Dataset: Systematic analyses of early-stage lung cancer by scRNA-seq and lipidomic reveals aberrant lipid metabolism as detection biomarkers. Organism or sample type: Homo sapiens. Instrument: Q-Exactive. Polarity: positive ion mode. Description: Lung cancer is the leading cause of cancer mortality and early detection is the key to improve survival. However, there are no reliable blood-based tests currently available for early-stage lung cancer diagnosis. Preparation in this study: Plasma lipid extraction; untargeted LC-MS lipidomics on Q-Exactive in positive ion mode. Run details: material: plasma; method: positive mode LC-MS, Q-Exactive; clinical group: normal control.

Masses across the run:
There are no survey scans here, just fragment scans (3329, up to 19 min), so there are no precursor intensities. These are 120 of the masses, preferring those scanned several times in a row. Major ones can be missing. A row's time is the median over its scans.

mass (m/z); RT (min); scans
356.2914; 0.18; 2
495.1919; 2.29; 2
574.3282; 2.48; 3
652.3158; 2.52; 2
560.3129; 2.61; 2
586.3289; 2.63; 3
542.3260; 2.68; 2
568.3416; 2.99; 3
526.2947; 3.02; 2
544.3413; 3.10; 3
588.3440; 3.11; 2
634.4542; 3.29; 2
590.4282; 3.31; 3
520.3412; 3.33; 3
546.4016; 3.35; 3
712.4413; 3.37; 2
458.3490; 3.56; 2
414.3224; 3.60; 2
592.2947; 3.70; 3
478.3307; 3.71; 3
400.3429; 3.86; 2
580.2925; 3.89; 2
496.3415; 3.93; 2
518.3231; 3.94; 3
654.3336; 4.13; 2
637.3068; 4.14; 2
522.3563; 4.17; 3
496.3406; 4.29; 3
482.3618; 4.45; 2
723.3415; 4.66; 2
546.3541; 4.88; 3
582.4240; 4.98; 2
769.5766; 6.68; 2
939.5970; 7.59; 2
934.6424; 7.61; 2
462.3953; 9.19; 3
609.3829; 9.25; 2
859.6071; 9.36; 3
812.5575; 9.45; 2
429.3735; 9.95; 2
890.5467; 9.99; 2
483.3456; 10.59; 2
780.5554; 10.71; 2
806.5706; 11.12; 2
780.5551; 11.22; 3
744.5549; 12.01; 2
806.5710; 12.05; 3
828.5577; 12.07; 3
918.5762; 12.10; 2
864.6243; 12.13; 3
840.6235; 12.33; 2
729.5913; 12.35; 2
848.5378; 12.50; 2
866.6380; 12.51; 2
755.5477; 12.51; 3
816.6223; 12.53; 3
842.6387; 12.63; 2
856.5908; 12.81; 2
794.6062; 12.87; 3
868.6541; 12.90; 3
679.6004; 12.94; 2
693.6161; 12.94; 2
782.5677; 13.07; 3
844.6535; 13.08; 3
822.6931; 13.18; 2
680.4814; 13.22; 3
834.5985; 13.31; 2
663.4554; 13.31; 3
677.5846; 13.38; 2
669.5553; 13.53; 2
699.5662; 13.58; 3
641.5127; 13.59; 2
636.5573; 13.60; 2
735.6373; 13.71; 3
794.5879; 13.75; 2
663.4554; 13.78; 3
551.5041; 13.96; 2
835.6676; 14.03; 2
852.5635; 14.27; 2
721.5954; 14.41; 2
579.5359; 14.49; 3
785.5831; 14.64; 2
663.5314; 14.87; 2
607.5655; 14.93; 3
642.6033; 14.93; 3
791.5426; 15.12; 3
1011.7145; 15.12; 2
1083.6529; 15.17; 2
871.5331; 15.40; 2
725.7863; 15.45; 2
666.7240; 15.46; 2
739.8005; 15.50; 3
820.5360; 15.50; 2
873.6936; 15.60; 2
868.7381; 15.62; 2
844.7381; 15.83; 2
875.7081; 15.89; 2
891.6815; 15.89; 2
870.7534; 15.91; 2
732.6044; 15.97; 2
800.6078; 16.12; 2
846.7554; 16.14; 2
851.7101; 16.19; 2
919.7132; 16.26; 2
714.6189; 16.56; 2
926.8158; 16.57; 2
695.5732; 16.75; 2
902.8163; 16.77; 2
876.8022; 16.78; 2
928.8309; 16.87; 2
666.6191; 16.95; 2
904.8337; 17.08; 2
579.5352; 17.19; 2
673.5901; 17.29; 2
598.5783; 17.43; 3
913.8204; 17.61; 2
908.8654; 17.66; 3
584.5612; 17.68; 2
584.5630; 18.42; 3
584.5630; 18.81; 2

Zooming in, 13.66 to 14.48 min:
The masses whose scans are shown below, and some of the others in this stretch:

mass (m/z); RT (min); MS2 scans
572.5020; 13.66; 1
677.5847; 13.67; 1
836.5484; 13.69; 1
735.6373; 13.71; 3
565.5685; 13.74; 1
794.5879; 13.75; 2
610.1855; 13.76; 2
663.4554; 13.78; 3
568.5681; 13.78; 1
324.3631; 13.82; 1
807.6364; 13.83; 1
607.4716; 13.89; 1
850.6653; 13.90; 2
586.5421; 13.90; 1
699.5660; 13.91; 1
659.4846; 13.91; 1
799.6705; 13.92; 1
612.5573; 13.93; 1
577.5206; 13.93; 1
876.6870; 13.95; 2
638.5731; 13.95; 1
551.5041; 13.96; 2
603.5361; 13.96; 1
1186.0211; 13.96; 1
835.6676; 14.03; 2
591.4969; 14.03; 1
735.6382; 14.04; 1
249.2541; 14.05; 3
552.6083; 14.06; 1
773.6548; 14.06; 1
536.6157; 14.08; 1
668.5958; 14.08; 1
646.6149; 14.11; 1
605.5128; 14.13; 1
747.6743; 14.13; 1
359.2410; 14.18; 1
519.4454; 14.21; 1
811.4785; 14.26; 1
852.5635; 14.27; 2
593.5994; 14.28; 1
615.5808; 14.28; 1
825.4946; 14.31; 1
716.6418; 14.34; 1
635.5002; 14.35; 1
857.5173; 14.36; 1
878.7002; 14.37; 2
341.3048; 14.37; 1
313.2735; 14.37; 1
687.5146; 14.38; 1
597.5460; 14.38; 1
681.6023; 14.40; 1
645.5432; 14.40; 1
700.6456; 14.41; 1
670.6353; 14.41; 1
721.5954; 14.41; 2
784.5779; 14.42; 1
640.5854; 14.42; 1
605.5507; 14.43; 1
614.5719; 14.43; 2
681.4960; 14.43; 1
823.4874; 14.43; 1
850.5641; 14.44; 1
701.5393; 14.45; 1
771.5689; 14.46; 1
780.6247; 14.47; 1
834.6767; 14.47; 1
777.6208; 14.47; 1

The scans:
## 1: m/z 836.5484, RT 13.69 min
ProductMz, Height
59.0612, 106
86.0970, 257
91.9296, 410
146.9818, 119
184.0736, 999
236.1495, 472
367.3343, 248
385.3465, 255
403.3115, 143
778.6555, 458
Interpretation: Tentatively the lipid PC 38:7;O2 (C46H78NO10P, [M+H]+).
Assigned peaks:
385.3465 C27H45O+
236.1495 C10H22NO5+
184.0736 C5H15NO4P+
146.9818 C3HNO6+•
86.0970 C5H12N+

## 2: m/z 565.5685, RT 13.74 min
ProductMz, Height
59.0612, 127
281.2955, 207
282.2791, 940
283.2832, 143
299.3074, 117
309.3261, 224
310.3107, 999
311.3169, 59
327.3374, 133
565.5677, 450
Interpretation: Likely N-[2-(hexadecanoylamino)ethyl]octadecanamide, CCCCCCCCCCCCCCCCCC(=O)NCCNC(=O)CCCCCCCCCCCCCCC or a close isomer (C36H72N2O2, [M+H]+). Class: Fatty Acyls.
Assigned peaks:
565.5677 precursor
327.3374 C20H43N2O+
310.3107 C20H40NO+
309.3261 C20H41N2+
299.3074 C18H39N2O+
282.2791 C18H36NO+
281.2955 C18H37N2+
59.0612 C2H7N2+

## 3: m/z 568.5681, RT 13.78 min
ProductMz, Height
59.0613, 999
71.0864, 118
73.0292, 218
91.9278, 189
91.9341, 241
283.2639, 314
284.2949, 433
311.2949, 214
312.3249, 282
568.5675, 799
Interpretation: Composition C36H74NO3+; not identified further.

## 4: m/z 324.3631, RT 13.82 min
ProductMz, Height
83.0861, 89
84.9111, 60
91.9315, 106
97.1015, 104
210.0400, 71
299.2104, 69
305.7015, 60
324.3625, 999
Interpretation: Composition C22H46N+; not identified further. This scan alone may not settle the call.

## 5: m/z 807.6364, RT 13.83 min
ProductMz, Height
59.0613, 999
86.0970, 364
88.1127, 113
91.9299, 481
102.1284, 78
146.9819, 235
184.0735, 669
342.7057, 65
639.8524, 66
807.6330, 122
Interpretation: Ion formula probably C45H89N2NaO6P+.
Assigned peaks:
807.6330 precursor
102.1284 C6H16N+
88.1127 C5H14N+
86.0970 C5H12N+
59.0613 C2H7N2+

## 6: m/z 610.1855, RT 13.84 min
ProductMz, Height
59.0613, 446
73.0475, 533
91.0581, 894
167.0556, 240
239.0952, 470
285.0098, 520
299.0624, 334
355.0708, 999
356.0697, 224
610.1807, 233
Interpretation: Reads as siloxane background ion.

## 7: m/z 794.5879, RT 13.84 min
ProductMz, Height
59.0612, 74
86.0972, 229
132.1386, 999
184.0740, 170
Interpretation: Fragments with one fitting formula: 132.1386 C7H18NO+, 86.0972 C5H12N+, 59.0612 C2H7N2+.

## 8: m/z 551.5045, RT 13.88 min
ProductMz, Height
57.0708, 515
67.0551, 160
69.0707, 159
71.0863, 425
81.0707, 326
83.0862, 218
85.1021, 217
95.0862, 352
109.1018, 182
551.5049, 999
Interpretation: Ion formula probably C35H67O4+.
Assigned peaks:
551.5049 precursor
109.1018 C8H13+
95.0862 C7H11+
85.1021 C6H13+
83.0862 C6H11+
81.0707 C6H9+
71.0863 C5H11+
69.0707 C5H9+
67.0551 C5H7+
57.0708 C4H9+

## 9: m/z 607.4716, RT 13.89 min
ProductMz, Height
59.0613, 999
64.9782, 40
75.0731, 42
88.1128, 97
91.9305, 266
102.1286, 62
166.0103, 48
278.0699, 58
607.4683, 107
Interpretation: Composition C35H68KO5+; not identified further. This ion alone may not settle the call. Much of the strong signal is not assigned to this ion.

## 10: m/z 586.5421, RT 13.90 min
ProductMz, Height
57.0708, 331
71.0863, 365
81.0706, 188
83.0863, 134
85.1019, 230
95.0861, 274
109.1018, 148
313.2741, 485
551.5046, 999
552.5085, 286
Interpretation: Fragments are those of a diacylglycerol. Mass fits DG 16:0_16:0, C35H68O5, as [M+NH4]+.
Assigned peaks:
551.5046 C35H67O4+ (loss of H2O + NH3)
313.2741 C19H37O3+
109.1018 C8H13+
95.0861 C7H11+
85.1019 C6H13+
83.0863 C6H11+
81.0706 C6H9+
71.0863 C5H11+
57.0708 C4H9+

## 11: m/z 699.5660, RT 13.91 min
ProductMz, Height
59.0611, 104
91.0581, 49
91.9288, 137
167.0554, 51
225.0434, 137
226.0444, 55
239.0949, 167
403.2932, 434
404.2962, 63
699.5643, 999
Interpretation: Ion formula probably C41H76N2NaO5+. This scan alone may not settle the call.

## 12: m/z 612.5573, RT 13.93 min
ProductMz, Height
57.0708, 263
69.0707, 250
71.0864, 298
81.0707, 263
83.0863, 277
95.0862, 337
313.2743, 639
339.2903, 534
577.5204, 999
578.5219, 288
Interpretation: Composition C37H74NO5+; not identified further.
Assigned peaks:
577.5204 C37H69O4+ (loss of H2O + NH3)
339.2903 C21H39O3+
313.2743 C19H37O3+
95.0862 C7H11+
83.0863 C6H11+
81.0707 C6H9+
71.0864 C5H11+
69.0707 C5H9+
57.0708 C4H9+

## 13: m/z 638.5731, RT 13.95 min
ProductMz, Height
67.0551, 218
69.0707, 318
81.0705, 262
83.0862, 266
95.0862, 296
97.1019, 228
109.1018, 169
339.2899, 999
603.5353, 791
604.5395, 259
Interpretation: Composition C39H76NO5+; not identified further. Class: Glycerolipids.
Assigned peaks:
603.5353 C39H71O4+ (loss of H2O + NH3)
339.2899 C21H39O3+
109.1018 C8H13+
97.1019 C7H13+
95.0862 C7H11+
83.0862 C6H11+
81.0705 C6H9+
69.0707 C5H9+
67.0551 C5H7+

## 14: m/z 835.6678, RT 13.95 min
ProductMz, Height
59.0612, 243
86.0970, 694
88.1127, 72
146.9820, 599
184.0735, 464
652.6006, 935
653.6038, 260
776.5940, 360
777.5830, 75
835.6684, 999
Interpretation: Probably SM 42:2;O2, C47H93N2O6P, as [M+Na]+.
Assigned peaks:
835.6684 precursor
776.5940 C44H84NNaO6P+ (loss of C3H9N)
88.1127 C5H14N+
86.0970 C5H12N+
59.0612 C2H7N2+

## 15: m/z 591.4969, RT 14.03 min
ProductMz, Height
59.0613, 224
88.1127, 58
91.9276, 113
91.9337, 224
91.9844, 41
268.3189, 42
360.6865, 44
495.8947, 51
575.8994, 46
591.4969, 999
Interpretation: Composition C35H68NaO5+; not identified further. This ion alone may not settle the call.

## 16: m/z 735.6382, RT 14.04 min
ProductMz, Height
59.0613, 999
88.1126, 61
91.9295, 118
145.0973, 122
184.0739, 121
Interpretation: Fragments with one fitting formula: 145.0973 C6H13N2O2+, 88.1126 C5H14N+, 59.0613 C2H7N2+.

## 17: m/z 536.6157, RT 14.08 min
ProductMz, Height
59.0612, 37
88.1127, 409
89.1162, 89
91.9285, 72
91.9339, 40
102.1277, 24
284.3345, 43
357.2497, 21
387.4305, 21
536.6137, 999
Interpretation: Composition C37H78N+; not identified further.
Assigned peaks:
536.6137 precursor
284.3345 C19H42N+
102.1277 C6H16N+
88.1127 C5H14N+

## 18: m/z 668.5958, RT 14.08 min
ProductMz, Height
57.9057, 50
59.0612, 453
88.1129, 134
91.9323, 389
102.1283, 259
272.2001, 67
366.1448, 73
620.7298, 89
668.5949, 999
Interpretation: Composition C42H79NNaO3+; not identified further. This ion alone may not settle the call.

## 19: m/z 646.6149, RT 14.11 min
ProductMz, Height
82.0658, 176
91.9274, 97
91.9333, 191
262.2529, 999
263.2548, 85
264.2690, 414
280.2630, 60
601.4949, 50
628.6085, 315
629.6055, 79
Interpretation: C42H80NO3+; most likely C42H79NO3 as [M+H]+. No structure assigned.
Assigned peaks:
628.6085 C42H78NO2+ (loss of H2O)
280.2630 C18H34NO+
264.2690 C18H34N+
262.2529 C18H32N+
82.0658 C5H8N+

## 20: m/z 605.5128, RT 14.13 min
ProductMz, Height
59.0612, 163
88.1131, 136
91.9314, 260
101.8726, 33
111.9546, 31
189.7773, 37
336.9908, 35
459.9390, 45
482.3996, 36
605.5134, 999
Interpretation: Ion formula probably C36H70NaO5+. This ion alone may not settle the call.

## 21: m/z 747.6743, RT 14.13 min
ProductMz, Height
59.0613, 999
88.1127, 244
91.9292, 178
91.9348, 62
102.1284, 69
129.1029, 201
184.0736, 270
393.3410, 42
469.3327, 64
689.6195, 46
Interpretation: Fragments with one fitting formula: 102.1284 C6H16N+, 88.1127 C5H14N+, 59.0613 C2H7N2+.

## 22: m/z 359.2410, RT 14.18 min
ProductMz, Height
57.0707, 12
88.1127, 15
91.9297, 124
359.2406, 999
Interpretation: Composition C17H36NaO6+; not identified further. This ion alone may not settle the call.

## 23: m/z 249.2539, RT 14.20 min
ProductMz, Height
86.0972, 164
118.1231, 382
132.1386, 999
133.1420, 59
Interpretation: Fragments with one fitting formula: 132.1386 C7H18NO+, 118.1231 C6H16NO+.

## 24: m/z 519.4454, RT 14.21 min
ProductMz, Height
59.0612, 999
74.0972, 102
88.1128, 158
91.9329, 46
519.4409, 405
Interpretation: Fragments with one fitting formula: 88.1128 C5H14N+, 74.0972 C4H12N+, 59.0612 C2H7N2+.

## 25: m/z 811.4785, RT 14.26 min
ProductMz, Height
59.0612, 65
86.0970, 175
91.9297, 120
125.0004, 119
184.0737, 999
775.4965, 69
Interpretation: Fragments with one fitting formula: 86.0970 C5H12N+, 59.0612 C2H7N2+.

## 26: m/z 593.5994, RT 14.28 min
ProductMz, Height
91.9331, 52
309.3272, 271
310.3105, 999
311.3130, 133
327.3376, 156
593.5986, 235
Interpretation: Likely CCCCCCCCCCCCCCCCCC(=O)NCCNC(=O)CCCCCCCCCCCCCCCCC or a close isomer (C38H76N2O2, [M+H]+).
Assigned peaks:
593.5986 precursor
327.3376 C20H43N2O+
310.3105 C20H40NO+
309.3272 C20H41N2+

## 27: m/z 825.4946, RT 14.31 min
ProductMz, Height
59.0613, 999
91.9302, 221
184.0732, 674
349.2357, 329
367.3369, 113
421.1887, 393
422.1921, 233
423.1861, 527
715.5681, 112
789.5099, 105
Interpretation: Fragments with one fitting formula: 59.0613 C2H7N2+.

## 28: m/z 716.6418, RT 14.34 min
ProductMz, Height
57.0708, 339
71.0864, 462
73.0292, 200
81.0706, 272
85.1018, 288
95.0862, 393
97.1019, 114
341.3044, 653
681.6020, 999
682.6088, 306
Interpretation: C42H86NO7+; most likely C42H82O7 as [M+NH4]+. No structure assigned.
Assigned peaks:
681.6020 C42H81O6+ (loss of H2O + NH3)
341.3044 C21H41O3+
97.1019 C7H13+
95.0862 C7H11+
85.1018 C6H13+
81.0706 C6H9+
73.0292 C3H5O2+
71.0864 C5H11+
57.0708 C4H9+
Candidates for C42H82O7 [M+NH4]+, with the chance of each:
CCCCCCCCCCCCCCCCCC(=O)OCC(O)COCC(O)COC(=O)CCCCCCCCCCCCCCCCC 9%
CCCCCCCCCCCCCCCCCC(=O)OCC(COCC(O)CO)OC(=O)CCCCCCCCCCCCCCCCC 7%
CCCCCCCCCCCCCCCCCC(=O)OCC(O)COCC(CO)OC(=O)CCCCCCCCCCCCCCCCC 5%
CCCCCCCCCCCCCCCCCC(=O)OC(CO)COCC(CO)OC(=O)CCCCCCCCCCCCCCCCC 3%
not listed 76%

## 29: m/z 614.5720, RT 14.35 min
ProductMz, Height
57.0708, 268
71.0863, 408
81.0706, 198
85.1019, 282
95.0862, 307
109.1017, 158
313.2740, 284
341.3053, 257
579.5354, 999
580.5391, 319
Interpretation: Fragments are those of a diacylglycerol. Mass fits DG 16:0_18:0, C37H72O5, as [M+NH4]+. The spectrum gives chain length, not branching or attachment site.
Assigned peaks:
579.5354 C37H71O4+ (loss of H2O + NH3)
341.3053 C21H41O3+
313.2740 C19H37O3+
109.1017 C8H13+
95.0862 C7H11+
85.1019 C6H13+
81.0706 C6H9+
71.0863 C5H11+
57.0708 C4H9+

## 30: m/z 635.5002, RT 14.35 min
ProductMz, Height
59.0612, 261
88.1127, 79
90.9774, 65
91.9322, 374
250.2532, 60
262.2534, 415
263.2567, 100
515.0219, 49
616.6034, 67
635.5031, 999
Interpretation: Appears at about the same time as scan 29, and the two masses fit one molecule, C37H72O5, as [M+NH4]+ there and [M+K]+ here. That would make the ion C37H72KO5+.

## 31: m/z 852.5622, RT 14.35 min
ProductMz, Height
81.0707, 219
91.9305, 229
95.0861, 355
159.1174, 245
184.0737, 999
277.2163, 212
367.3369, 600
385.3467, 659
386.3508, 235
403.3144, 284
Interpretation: Fragments with one fitting formula: 159.1174 C12H15+, 95.0861 C7H11+, 81.0707 C6H9+.

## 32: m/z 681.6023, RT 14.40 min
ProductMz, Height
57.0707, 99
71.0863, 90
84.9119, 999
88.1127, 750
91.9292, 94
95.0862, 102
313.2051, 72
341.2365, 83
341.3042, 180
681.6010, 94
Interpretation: Fragments with one fitting formula: 95.0862 C7H11+, 88.1127 C5H14N+, 71.0863 C5H11+, 57.0707 C4H9+.

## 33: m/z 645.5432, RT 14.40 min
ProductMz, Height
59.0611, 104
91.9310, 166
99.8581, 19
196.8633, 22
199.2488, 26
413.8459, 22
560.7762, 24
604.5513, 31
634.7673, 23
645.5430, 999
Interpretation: Ion formula probably C39H74NaO5+. This scan alone may not settle the call.

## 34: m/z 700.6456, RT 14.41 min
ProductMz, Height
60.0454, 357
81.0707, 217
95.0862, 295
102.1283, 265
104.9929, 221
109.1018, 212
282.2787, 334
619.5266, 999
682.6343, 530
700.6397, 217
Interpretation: Ion formula probably C42H86NO6+.
Assigned peaks:
682.6343 C42H84NO5+ (loss of H2O)
282.2787 C18H36NO+
109.1018 C8H13+
102.1283 C6H16N+
95.0862 C7H11+
81.0707 C6H9+
60.0454 C2H6NO+

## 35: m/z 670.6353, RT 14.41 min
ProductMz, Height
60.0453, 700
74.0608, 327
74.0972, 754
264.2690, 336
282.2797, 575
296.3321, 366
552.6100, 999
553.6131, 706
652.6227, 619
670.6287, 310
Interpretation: C41H84NO5+; most likely C41H83NO5 as [M+H]+. No structure assigned.
Assigned peaks:
652.6227 C41H82NO4+ (loss of H2O)
552.6100 C37H78NO+ (loss of C4H6O4)
296.3321 C20H42N+
282.2797 C18H36NO+
264.2690 C18H34N+
74.0972 C4H12N+
74.0608 C3H8NO+
60.0453 C2H6NO+

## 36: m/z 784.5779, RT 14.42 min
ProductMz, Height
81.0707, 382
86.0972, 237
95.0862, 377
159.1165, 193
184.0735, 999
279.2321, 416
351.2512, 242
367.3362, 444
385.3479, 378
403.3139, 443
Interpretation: Fragments with one fitting formula: 95.0862 C7H11+, 86.0972 C5H12N+, 81.0707 C6H9+.

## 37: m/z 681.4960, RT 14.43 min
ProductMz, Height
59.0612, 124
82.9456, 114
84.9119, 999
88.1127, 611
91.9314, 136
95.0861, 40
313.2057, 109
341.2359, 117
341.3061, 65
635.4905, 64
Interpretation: Fragments with one fitting formula: 88.1127 C5H14N+, 59.0612 C2H7N2+.

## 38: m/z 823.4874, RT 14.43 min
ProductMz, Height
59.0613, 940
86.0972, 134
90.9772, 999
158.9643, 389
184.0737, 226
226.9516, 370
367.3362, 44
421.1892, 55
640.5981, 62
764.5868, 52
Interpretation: Fragments with one fitting formula: 86.0972 C5H12N+, 59.0613 C2H7N2+.

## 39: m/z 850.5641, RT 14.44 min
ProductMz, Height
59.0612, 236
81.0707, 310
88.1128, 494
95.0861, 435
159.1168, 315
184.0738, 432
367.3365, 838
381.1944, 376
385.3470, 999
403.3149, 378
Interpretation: Fragments with one fitting formula: 95.0861 C7H11+, 88.1128 C5H14N+, 81.0707 C6H9+, 59.0612 C2H7N2+.

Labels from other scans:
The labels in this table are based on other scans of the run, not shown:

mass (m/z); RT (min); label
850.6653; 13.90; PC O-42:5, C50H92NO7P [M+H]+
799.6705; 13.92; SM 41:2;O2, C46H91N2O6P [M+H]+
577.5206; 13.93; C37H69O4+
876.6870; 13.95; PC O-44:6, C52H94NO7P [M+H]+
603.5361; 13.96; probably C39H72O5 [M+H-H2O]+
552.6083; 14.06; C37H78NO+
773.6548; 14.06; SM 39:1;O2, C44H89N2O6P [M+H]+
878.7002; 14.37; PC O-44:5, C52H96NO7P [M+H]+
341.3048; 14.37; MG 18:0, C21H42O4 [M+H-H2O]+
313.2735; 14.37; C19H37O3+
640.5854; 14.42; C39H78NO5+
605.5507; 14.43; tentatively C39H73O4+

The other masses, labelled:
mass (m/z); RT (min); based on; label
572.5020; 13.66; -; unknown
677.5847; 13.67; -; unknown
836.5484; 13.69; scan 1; tentatively PC 38:7;O2, C46H78NO10P [M+H]+
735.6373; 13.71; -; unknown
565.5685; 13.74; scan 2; likely N-[2-(hexadecanoylamino)ethyl]octadecanamide or an isomer, C36H72N2O2 [M+H]+, usually a lab contaminant
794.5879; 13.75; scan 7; unknown
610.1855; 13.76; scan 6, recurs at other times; probably a siloxane background ion (perhaps background, or a peak's tail)
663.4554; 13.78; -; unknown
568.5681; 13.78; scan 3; probably C36H74NO3+
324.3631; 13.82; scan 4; probably C22H46N+
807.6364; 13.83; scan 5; tentatively C45H89N2NaO6P+
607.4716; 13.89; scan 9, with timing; probably [M+K]+ of the molecule that gives 586.5421 (DG 16:0_16:0)
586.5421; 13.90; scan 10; DG 16:0_16:0, C35H68O5 [M+NH4]+
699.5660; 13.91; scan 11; tentatively C41H76N2NaO5+
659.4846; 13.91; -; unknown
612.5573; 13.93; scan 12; C37H74NO5+
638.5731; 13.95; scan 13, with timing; probably [M+NH4]+ of the molecule that gives 603.5361 (C39H72O5)
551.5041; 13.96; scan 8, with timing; probably [M+H-H2O]+ of the molecule that gives 586.5421 (DG 16:0_16:0)
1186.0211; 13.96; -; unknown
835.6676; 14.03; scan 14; likely SM 42:2;O2, C47H93N2O6P [M+Na]+
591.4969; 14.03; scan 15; probably C35H68NaO5+
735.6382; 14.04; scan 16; unknown
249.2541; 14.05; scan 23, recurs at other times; unknown (perhaps background, or a peak's tail)
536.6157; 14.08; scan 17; C37H78N+
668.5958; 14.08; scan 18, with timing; probably [M+Na]+ of the molecule that gives 646.6149 (C42H79NO3)
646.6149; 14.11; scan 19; probably C42H79NO3 [M+H]+
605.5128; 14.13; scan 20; tentatively C36H70NaO5+
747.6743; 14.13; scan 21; unknown
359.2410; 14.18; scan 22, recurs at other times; probably C17H36NaO6+ (perhaps background, or a peak's tail)
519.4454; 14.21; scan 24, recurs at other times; unknown (perhaps background, or a peak's tail)
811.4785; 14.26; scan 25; unknown
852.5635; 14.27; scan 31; unknown
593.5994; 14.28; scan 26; likely CCCCCCCCCCCCCCCCCC(=O)NCCNC(=O)CCCCCCCCCCCCCCCCC or an isomer, C38H76N2O2 [M+H]+, usually a lab contaminant
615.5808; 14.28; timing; probably [M+Na]+ of the molecule that gives 593.5994 (C38H76N2O2), usually a lab contaminant
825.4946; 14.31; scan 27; unknown
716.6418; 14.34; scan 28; probably C42H82O7 [M+NH4]+
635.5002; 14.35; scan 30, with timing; probably [M+K]+ of the molecule that gives 614.5719 (DG 16:0_18:0)
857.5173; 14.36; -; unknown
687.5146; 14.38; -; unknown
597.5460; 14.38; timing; probably [M+H]+ of the molecule that gives 614.5719 (DG 16:0_18:0)
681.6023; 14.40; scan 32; unknown
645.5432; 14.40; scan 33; tentatively C39H74NaO5+
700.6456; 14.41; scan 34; tentatively C42H86NO6+
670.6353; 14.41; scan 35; probably C41H83NO5 [M+H]+
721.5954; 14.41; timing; probably [M+Na]+ of the molecule that gives 716.6418 (C42H82O7)
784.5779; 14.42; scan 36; unknown
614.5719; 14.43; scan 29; DG 16:0_18:0, C37H72O5 [M+NH4]+
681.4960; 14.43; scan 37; unknown
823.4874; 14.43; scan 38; unknown
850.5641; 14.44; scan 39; unknown
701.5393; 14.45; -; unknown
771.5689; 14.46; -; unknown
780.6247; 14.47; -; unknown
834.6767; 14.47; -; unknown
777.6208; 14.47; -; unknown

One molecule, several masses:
- At 13.90 min, 3 masses probably come from one molecule, DG 16:0_16:0 (C35H68O5): 586.5421 [M+NH4]+, 607.4716 [M+K]+ and 551.5041 [M+H-H2O]+.
- At 13.96 min, 2 masses probably come from one molecule, C39H72O5: 603.5361 [M+H-H2O]+ and 638.5731 [M+NH4]+.
- At 14.11 min, 2 masses probably come from one molecule, C42H79NO3: 646.6149 [M+H]+ and 668.5958 [M+Na]+.
- At 14.28 min, 2 masses probably come from one molecule, likely CCCCCCCCCCCCCCCCCC(=O)NCCNC(=O)CCCCCCCCCCCCCCCCC or an isomer (C38H76N2O2), usually a lab contaminant: 593.5994 [M+H]+ and 615.5808 [M+Na]+.
- At 14.34 min, 2 masses probably come from one molecule, C42H82O7: 716.6418 [M+NH4]+ and 721.5954 [M+Na]+.
- At 14.43 min, 3 masses probably come from one molecule, DG 16:0_18:0 (C37H72O5): 614.5719 [M+NH4]+, 597.5460 [M+H]+ and 635.5002 [M+K]+.